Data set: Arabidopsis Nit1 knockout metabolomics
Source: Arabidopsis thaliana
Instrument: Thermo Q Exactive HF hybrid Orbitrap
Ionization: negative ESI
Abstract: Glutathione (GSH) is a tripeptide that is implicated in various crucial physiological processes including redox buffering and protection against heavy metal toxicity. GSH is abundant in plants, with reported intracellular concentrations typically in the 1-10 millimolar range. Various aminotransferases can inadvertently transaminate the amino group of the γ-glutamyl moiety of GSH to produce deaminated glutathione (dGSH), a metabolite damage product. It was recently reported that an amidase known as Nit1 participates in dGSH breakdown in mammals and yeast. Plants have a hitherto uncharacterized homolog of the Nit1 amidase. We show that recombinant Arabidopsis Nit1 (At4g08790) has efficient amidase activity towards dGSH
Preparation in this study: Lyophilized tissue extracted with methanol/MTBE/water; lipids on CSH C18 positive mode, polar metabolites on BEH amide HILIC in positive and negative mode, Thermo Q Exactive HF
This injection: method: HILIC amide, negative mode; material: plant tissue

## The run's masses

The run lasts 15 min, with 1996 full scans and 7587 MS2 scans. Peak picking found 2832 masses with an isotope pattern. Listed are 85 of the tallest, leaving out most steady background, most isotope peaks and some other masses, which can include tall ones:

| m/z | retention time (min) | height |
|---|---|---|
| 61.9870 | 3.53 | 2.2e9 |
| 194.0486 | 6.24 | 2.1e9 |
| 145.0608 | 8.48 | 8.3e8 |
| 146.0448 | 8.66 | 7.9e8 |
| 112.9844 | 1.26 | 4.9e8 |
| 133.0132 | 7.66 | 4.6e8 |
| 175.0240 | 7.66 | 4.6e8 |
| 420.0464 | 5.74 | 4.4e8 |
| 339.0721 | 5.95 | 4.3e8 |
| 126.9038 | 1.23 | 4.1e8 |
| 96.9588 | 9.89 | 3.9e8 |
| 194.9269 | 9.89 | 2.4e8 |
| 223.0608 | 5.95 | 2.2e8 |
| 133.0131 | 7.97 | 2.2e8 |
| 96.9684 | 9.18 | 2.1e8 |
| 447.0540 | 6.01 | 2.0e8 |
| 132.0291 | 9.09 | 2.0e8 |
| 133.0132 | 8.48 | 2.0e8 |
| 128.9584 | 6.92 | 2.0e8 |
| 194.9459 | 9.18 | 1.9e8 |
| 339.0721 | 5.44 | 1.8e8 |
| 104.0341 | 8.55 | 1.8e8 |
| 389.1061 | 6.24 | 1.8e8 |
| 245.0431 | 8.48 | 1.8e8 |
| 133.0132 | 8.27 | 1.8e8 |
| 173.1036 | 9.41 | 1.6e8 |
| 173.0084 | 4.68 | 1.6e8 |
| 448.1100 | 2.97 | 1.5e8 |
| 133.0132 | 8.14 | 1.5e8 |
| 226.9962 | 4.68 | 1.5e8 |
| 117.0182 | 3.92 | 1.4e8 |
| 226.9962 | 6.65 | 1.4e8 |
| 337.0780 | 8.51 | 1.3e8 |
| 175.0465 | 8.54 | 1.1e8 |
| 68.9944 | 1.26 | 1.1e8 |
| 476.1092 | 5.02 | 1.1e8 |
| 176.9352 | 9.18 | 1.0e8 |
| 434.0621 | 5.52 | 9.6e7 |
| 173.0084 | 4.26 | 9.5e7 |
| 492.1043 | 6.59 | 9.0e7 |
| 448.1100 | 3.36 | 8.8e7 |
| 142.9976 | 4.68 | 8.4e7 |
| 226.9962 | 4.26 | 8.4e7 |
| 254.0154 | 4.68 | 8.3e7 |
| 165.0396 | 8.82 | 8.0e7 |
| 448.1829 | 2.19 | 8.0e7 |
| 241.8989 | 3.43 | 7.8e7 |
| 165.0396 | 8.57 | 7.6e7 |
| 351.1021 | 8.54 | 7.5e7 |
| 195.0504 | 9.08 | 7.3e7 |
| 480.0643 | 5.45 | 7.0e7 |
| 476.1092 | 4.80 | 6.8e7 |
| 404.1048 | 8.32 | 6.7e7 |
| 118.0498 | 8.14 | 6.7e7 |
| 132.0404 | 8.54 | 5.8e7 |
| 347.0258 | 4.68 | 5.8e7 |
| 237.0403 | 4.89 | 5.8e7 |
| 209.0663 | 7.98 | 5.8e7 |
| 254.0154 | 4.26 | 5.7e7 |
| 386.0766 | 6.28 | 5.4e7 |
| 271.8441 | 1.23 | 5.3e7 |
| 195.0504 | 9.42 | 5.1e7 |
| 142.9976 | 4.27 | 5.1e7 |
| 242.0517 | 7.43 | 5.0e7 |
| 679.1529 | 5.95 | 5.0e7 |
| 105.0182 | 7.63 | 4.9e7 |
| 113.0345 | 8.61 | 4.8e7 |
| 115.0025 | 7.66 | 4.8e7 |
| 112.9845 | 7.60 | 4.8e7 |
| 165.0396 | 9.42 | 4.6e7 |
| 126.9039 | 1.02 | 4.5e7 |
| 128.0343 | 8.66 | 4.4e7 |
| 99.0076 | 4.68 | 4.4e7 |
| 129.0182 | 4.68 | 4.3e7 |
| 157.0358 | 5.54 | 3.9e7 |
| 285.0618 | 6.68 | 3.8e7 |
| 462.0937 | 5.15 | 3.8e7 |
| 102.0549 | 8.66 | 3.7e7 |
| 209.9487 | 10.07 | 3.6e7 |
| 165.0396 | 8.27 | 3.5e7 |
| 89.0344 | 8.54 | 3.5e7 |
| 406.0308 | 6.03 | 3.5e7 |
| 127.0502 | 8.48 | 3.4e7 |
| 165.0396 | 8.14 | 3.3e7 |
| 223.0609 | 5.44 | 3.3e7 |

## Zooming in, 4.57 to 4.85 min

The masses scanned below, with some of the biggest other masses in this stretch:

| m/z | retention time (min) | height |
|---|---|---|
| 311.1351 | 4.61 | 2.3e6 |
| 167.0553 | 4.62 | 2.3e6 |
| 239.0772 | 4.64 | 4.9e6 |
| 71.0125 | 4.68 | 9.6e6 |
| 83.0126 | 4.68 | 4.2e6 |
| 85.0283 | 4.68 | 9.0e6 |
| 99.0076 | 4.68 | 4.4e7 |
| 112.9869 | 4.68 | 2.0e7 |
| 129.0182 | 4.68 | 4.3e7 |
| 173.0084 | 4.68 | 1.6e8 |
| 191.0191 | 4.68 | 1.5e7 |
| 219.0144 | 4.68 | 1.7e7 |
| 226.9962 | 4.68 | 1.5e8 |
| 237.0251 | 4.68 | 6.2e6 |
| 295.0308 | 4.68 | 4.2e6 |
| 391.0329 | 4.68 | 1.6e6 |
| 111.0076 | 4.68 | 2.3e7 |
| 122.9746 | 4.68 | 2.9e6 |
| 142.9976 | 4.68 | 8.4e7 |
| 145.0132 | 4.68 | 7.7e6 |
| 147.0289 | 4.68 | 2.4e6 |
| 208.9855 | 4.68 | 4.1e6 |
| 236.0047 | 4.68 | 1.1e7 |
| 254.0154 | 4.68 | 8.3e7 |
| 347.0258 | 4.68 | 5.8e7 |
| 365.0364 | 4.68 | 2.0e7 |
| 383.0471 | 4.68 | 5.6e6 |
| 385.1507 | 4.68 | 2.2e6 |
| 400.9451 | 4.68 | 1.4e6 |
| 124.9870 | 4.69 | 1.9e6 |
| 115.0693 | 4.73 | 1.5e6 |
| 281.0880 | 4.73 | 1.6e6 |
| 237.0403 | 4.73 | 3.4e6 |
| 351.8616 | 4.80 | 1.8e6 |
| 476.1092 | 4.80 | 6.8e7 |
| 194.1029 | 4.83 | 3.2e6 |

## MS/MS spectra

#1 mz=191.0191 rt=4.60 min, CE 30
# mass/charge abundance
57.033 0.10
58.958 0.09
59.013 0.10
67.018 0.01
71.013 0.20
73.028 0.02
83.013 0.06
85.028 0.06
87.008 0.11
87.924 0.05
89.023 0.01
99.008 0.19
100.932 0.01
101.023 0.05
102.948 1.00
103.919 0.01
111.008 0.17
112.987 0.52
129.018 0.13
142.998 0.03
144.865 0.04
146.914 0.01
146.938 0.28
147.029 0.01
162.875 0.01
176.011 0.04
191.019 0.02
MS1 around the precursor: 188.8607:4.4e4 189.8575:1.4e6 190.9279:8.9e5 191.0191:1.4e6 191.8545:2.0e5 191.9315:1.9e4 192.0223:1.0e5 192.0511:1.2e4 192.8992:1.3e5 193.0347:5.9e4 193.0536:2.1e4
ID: The ion is C6H7O7-. Estimated probability 1.00.
Assigned peaks: 57.033 C3H5O- | 59.013 C2H3O2- | 71.013 C3H3O2- | 83.013 C4H3O2- | 85.028 C4H5O2- | 87.008 C3H3O3- | 99.008 C4H3O3- (loss of C2H4O4) | 101.023 C4H5O3- (loss of C2H2O4) | 111.008 C5H3O3- (loss of CH4O4) | 112.987 C4HO4- (loss of C2H6O3) | 129.018 C5H5O4- (loss of CH2O3) | 191.019 precursor

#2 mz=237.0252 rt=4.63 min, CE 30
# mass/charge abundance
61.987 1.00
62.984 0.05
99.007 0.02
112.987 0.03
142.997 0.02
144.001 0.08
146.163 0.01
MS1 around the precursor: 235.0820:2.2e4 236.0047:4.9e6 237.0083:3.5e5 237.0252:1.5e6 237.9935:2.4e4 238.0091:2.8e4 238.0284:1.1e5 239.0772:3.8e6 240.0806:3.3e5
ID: Reads as inorganic or metal-containing ion. Estimated probability 0.80.

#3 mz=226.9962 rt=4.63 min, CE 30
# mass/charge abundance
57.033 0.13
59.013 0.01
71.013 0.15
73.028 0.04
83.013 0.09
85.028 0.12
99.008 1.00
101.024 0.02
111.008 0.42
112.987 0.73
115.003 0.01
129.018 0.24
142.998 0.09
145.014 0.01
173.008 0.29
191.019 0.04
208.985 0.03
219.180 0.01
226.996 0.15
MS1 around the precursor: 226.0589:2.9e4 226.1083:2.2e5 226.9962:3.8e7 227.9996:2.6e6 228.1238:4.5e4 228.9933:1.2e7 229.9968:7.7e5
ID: Ion C6H8ClO7-, likely [M-H]- of C6H9ClO7; structure open. Estimated probability 0.81.
Structure candidates, most likely first: O=C1OC(C(O)CO)C2(O)OC12O as [M+Cl]- 0.08 | 5-[(1S)-1,2-dihydroxyethyl]-4-hydroperoxyoxolane-2,3-dione, O=C1OC(C(O)CO)C(OO)C1=O as [M+Cl]- 0.07 | 5-[(1S)-1,2-dihydroxyethyl]-3,3-dihydroxyoxolane-2,4-dione, O=C1OC(C(O)CO)C(=O)C1(O)O as [M+Cl]- 0.06 | O=C(O)C(O)C(O)C(Cl)C(O)C(=O)O as [M-H]- (in silico) 0.04 | something else 0.75
Assigned peaks: 57.033 C3H5O- | 71.013 C3H3O2- | 73.028 C3H5O2- | 83.013 C4H3O2- | 85.028 C4H5O2- | 99.008 C4H3O3- | 111.008 C5H3O3- | 112.987 C4HO4- | 129.018 C5H5O4- (loss of CH3ClO3) | 142.998 C5H3O5- | 173.008 C6H5O6- | 226.996 precursor

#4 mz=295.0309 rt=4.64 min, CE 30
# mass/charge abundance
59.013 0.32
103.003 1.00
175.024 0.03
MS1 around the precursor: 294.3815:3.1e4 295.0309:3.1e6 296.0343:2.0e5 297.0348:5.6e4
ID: Tentative composition C9H11O11-. This scan alone may not settle the call. Estimated probability 0.83.
Structure candidates for C9H12O11 [M-H]-, most likely first: O=COC1OC(OC(C(=O)O)C(=O)O)C(O)C(O)C1O 0.17 | O=C1OC(O)(CO)C(=O)OC(O)(CO)C(=O)OC1CO 0.07 | something else 0.76
Assigned peaks: 59.013 C2H3O2- | 103.003 C3H3O4-

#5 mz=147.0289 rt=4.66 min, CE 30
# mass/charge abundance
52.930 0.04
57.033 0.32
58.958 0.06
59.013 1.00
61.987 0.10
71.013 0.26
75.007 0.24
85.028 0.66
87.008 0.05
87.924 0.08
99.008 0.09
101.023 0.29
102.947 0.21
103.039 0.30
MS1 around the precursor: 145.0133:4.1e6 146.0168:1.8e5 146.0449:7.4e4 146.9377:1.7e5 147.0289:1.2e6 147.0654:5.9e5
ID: Formula C5H8O5, ion [M-H]-. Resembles Ribono-1,4-lactone (O=C1OC(CO)C(O)C1O) but not peak for peak; possibly an isomer. Belongs to Organooxygen compounds.
Assigned peaks: 57.033 C3H5O- (loss of C2H2O4) | 59.013 C2H3O2- (loss of C3H4O3) | 71.013 C3H3O2- (loss of C2H4O3) | 75.007 C2H3O3- (loss of C3H4O2) | 85.028 C4H5O2- (loss of CH2O3) | 99.008 C4H3O3- (loss of CH4O2)

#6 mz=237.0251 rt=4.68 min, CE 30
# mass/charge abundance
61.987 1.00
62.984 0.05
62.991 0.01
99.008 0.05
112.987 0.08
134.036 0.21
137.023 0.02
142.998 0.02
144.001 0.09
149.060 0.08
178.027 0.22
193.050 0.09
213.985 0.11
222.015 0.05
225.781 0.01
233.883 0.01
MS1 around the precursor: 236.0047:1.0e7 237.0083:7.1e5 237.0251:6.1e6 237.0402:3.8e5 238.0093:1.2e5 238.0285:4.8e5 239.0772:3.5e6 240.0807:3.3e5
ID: The ion is C7H9O9-. This ion alone may not settle the call. Much of the strong signal is not assigned to this ion.

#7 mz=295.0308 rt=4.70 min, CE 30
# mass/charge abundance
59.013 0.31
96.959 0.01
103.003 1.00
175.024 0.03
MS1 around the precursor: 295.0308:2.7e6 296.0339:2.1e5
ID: Tentative composition C9H11O11-. This scan alone may not settle the call. Estimated probability 0.83.
Structure candidates for C9H12O11 [M-H]-, most likely first: O=COC1OC(OC(C(=O)O)C(=O)O)C(O)C(O)C1O 0.17 | O=C1OC(O)(CO)C(=O)OC(O)(CO)C(=O)OC1CO 0.07 | something else 0.76
Assigned peaks: 59.013 C2H3O2- | 103.003 C3H3O4-

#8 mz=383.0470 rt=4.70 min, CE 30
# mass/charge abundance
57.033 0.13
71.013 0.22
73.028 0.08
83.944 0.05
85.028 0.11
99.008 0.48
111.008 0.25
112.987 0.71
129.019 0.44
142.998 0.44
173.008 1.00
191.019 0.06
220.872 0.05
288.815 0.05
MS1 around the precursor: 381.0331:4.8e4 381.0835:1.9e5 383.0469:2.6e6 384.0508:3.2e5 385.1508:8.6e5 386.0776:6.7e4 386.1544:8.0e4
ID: Tentative composition C12H15O14-. Estimated probability 0.82.
Structure candidates for C6H8O7 [2M-H]-, most likely first: 5-[(1S)-1,2-dihydroxyethyl]-3,4,5-trihydroxyfuran-2-one, O=C1OC(O)(C(O)CO)C(O)=C1O 0.19 | 5-[(1S)-1,2-dihydroxyethyl]-3,3-dihydroxyoxolane-2,4-dione, O=C1OC(C(O)CO)C(=O)C1(O)O 0.15 | 1-(hydroxymethyl)ethane-1,1,2-tricarboxylic acid, O=C(O)CC(CO)(C(=O)O)C(=O)O 0.05 | something else 0.61
Assigned peaks: 57.033 C3H5O- | 71.013 C3H3O2- | 73.028 C3H5O2- | 85.028 C4H5O2- | 99.008 C4H3O3- | 111.008 C5H3O3- | 112.987 C4HO4- | 129.019 C5H5O4- | 142.998 C5H3O5- | 173.008 C6H5O6- | 191.019 C6H7O7-

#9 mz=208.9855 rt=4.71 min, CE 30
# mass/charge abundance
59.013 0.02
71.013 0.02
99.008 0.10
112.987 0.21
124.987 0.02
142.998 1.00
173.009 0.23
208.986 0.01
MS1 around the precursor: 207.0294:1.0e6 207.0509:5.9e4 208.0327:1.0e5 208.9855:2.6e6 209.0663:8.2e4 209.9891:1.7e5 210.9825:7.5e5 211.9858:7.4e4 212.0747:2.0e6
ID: Appears at about the same time as scan 3, and together they fit one molecule, C6H9ClO7, as [M-H]- there and [M-H-H2O]- here. Without that clue: Tentatively Dehydroascorbic acid, O=C1OC(C(O)CO)C(=O)C1=O (C6H6O6, [M+Cl]-). Estimated probability 0.53.
Structure candidates for C6H6O6 [M+Cl]-, most likely first: Dehydroascorbic acid, O=C1OC(C(O)CO)C(=O)C1=O 0.53 | something else 0.47
Assigned peaks: 99.008 C4H3O3- | 112.987 C4HO4- (loss of C2H5ClO2) | 142.998 C5H3O5- (loss of CH3ClO) | 173.009 C6H5O6- (loss of HCl) | 208.986 precursor

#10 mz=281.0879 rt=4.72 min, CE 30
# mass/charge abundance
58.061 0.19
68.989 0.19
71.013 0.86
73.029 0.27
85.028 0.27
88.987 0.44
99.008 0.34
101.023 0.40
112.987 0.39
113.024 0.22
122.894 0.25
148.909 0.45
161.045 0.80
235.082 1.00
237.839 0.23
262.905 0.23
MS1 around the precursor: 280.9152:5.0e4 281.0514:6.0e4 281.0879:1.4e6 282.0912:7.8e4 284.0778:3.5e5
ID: The ion is C10H17O9-. Estimated probability 0.98.
Assigned peaks: 71.013 C3H3O2- | 73.029 C3H5O2- | 85.028 C4H5O2- | 88.987 C2HO4- | 99.008 C4H3O3- | 101.023 C4H5O3- | 112.987 C4HO4- | 113.024 C5H5O3- | 161.045 C6H9O5-

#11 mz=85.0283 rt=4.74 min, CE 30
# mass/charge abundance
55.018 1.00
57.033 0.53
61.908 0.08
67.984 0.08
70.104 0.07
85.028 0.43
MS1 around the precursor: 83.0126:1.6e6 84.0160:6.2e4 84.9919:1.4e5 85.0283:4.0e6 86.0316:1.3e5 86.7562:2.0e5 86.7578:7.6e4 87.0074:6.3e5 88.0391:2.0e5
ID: Comes out with scan 3, whose fragments include this mass, so it may be a piece formed before the scan. Without that clue: Losses from the precursor: CO to 57.033, CH2O to 55.018. By mass alone: 57.033 C3H5O-, 55.018 C3H3O-.

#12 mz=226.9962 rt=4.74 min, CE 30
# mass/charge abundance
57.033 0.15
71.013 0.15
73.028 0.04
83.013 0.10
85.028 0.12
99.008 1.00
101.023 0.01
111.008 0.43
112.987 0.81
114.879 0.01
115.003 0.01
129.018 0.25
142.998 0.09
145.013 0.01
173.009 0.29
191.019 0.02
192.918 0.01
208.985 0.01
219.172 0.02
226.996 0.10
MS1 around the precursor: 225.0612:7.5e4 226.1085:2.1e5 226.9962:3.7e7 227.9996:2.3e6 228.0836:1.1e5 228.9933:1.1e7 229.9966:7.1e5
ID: Appears at about the same time as scan 6, and the two masses fit one molecule, C6H8O7, as [M+HCOO]- there and [M+Cl]- here. So this ion is probably C6H8ClO7-.
Structure candidates, most likely first: O=C1OC(C(O)CO)C2(O)OC12O as [M+Cl]- 0.08 | 5-[(1S)-1,2-dihydroxyethyl]-4-hydroperoxyoxolane-2,3-dione, O=C1OC(C(O)CO)C(OO)C1=O as [M+Cl]- 0.07 | 5-[(1S)-1,2-dihydroxyethyl]-3,3-dihydroxyoxolane-2,4-dione, O=C1OC(C(O)CO)C(=O)C1(O)O as [M+Cl]- 0.06 | O=C(O)C(O)C(O)C(Cl)C(O)C(=O)O as [M-H]- (in silico) 0.04 | something else 0.75
Assigned peaks: 57.033 C3H5O- | 71.013 C3H3O2- | 73.028 C3H5O2- | 83.013 C4H3O2- | 85.028 C4H5O2- | 99.008 C4H3O3- | 111.008 C5H3O3- | 112.987 C4HO4- | 129.018 C5H5O4- (loss of CH3ClO3) | 142.998 C5H3O5- | 173.009 C6H5O6- | 226.996 precursor

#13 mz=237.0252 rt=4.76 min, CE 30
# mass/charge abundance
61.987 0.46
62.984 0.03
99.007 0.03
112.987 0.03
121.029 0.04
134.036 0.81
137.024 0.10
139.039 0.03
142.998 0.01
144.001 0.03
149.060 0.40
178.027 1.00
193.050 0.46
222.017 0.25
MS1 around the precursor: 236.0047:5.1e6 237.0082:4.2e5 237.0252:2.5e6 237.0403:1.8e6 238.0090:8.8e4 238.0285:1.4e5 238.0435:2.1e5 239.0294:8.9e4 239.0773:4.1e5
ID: The ion is C7H9O9-. This ion alone may not settle the call. Much of the strong signal is not assigned to this ion.

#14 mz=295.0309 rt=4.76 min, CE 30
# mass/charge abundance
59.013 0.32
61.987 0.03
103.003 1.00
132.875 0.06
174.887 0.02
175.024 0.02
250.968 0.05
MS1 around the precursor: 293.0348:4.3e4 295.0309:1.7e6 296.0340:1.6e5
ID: Tentative composition C9H11O11-. This scan alone may not settle the call. Estimated probability 0.75.
Assigned peaks: 59.013 C2H3O2- | 103.003 C3H3O4-

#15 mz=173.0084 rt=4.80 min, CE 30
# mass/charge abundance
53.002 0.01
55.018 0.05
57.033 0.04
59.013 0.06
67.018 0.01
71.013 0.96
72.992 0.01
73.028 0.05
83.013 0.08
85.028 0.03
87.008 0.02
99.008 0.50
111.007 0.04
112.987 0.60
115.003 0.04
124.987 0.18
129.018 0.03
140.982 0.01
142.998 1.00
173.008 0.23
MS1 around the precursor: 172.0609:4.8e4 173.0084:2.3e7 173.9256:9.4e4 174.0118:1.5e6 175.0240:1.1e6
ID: Comes out with scan 9, and the two masses fit one molecule, C6H6O6, as [M+Cl]- there and [M-H]- here. C6H6O6, seen as [M-H]-. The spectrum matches Dehydroascorbic acid, O=C1OC(C(O)CO)C(=O)C1=O (MSI level 2). Belongs to Lactones.
Assigned peaks: 53.002 C3HO- | 55.018 C3H3O- | 57.033 C3H5O- | 59.013 C2H3O2- acetate or sugar cross-ring ion | 67.018 C4H3O- | 71.013 C3H3O2- | 72.992 C2HO3- | 73.028 C3H5O2- (loss of C3O4) | 83.013 C4H3O2- (loss of C2H2O4) | 85.028 C4H5O2- (loss of C2O4) | 87.008 C3H3O3- (loss of C3H2O3) | 99.008 C4H3O3- (loss of C2H2O3) | 111.007 C5H3O3- (loss of CH2O3) | 112.987 C4HO4- (loss of C2H4O2) | 115.003 C4H3O4- (loss of C2H2O2) | 129.018 C5H5O4- (loss of CO2) | 142.998 C5H3O5- (loss of CH2O) | 173.008 precursor

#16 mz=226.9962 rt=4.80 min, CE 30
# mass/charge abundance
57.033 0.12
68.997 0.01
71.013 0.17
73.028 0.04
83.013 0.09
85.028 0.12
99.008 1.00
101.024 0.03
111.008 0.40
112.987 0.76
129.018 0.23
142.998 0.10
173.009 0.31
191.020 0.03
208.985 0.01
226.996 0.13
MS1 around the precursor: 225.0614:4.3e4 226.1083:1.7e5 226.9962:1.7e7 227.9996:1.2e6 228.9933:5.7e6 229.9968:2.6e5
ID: Appears at about the same time as scan 6, and the two masses fit one molecule, C6H8O7, as [M+HCOO]- there and [M+Cl]- here. That would make the ion C6H8ClO7-.
Structure candidates, most likely first: O=C1OC(C(O)CO)C2(O)OC12O as [M+Cl]- 0.08 | 5-[(1S)-1,2-dihydroxyethyl]-4-hydroperoxyoxolane-2,3-dione, O=C1OC(C(O)CO)C(OO)C1=O as [M+Cl]- 0.07 | 5-[(1S)-1,2-dihydroxyethyl]-3,3-dihydroxyoxolane-2,4-dione, O=C1OC(C(O)CO)C(=O)C1(O)O as [M+Cl]- 0.06 | O=C(O)C(O)C(O)C(Cl)C(O)C(=O)O as [M-H]- (in silico) 0.04 | something else 0.75
Assigned peaks: 57.033 C3H5O- | 71.013 C3H3O2- | 73.028 C3H5O2- | 83.013 C4H3O2- | 85.028 C4H5O2- | 99.008 C4H3O3- | 111.008 C5H3O3- | 112.987 C4HO4- | 129.018 C5H5O4- (loss of CH3ClO3) | 142.998 C5H3O5- | 173.009 C6H5O6- | 226.996 precursor

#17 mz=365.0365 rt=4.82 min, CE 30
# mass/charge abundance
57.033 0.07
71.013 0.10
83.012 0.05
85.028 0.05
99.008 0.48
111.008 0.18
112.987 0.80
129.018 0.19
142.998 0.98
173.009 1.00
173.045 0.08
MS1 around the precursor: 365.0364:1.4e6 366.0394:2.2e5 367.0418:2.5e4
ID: Tentative composition C12H13O13-. This ion alone may not settle the call. Estimated probability 0.89.
Assigned peaks: 57.033 C3H5O- | 71.013 C3H3O2- | 83.012 C4H3O2- | 85.028 C4H5O2- | 99.008 C4H3O3- | 111.008 C5H3O3- | 112.987 C4HO4- | 129.018 C5H5O4- | 142.998 C5H3O5- | 173.009 C6H5O6- | 173.045 C7H9O5-

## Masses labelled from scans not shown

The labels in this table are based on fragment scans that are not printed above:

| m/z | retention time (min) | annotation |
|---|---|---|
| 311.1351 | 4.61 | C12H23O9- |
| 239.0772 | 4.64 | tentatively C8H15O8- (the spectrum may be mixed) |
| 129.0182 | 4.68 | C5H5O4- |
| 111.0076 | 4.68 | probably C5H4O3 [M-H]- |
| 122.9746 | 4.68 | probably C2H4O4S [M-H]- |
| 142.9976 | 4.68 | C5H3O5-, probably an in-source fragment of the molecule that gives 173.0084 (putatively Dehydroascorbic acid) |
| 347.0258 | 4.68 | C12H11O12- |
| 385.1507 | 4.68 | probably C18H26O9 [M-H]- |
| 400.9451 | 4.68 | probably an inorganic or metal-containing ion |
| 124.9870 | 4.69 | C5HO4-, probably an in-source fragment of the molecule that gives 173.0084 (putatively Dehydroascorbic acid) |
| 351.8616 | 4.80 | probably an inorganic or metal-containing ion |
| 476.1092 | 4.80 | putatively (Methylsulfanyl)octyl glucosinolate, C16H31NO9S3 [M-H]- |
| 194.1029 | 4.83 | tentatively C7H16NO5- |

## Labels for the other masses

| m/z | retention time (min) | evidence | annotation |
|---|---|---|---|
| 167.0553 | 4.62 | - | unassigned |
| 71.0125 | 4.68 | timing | probably an in-source fragment of the molecule that gives 173.0084 (putatively Dehydroascorbic acid) |
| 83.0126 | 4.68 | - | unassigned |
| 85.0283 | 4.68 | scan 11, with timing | probably an in-source fragment of the molecule that gives 383.0471 (tentatively C12H15O14-) |
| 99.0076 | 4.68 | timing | probably an in-source fragment of the molecule that gives 173.0084 (putatively Dehydroascorbic acid) |
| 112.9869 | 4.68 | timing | probably an in-source fragment of the molecule that gives 173.0084 (putatively Dehydroascorbic acid) |
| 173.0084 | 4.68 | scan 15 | putatively Dehydroascorbic acid, C6H6O6 [M-H]- |
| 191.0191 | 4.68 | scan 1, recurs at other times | C6H7O7- (perhaps background, or a peak's tail) |
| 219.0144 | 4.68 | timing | probably [M+HCOO]- of the molecule that gives 173.0084 (putatively Dehydroascorbic acid) |
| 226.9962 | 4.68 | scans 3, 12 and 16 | probably C6H9ClO7 [M-H]- |
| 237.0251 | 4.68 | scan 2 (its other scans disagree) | probably an inorganic or metal-containing ion |
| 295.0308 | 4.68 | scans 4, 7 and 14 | tentatively C9H11O11- |
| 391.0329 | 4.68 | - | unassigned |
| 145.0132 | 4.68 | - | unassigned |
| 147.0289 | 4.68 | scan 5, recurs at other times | tentatively Ribono-1,4-lactone or an isomer, C5H8O5 [M-H]- (perhaps background, or a peak's tail) |
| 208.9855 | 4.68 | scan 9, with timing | probably [M+Cl]- of the molecule that gives 173.0084 (putatively Dehydroascorbic acid) |
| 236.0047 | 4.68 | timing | probably [M+NO3]- of the molecule that gives 173.0084 (putatively Dehydroascorbic acid) |
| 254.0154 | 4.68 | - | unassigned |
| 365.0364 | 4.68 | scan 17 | tentatively C12H13O13- |
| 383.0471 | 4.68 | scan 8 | tentatively C12H15O14- |
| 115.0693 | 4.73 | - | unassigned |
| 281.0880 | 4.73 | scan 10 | C10H17O9- |
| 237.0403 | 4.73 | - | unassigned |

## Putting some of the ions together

- At 4.68 min, 9 masses probably come from one molecule, putatively Dehydroascorbic acid (C6H6O6): 173.0084 [M-H]-, 219.0144 [M+HCOO]-, 208.9855 [M+Cl]-, 236.0047 [M+NO3]-, 71.0125 fragment, 99.0076 fragment, 112.9869 fragment, 124.9870 fragment and 142.9976 fragment.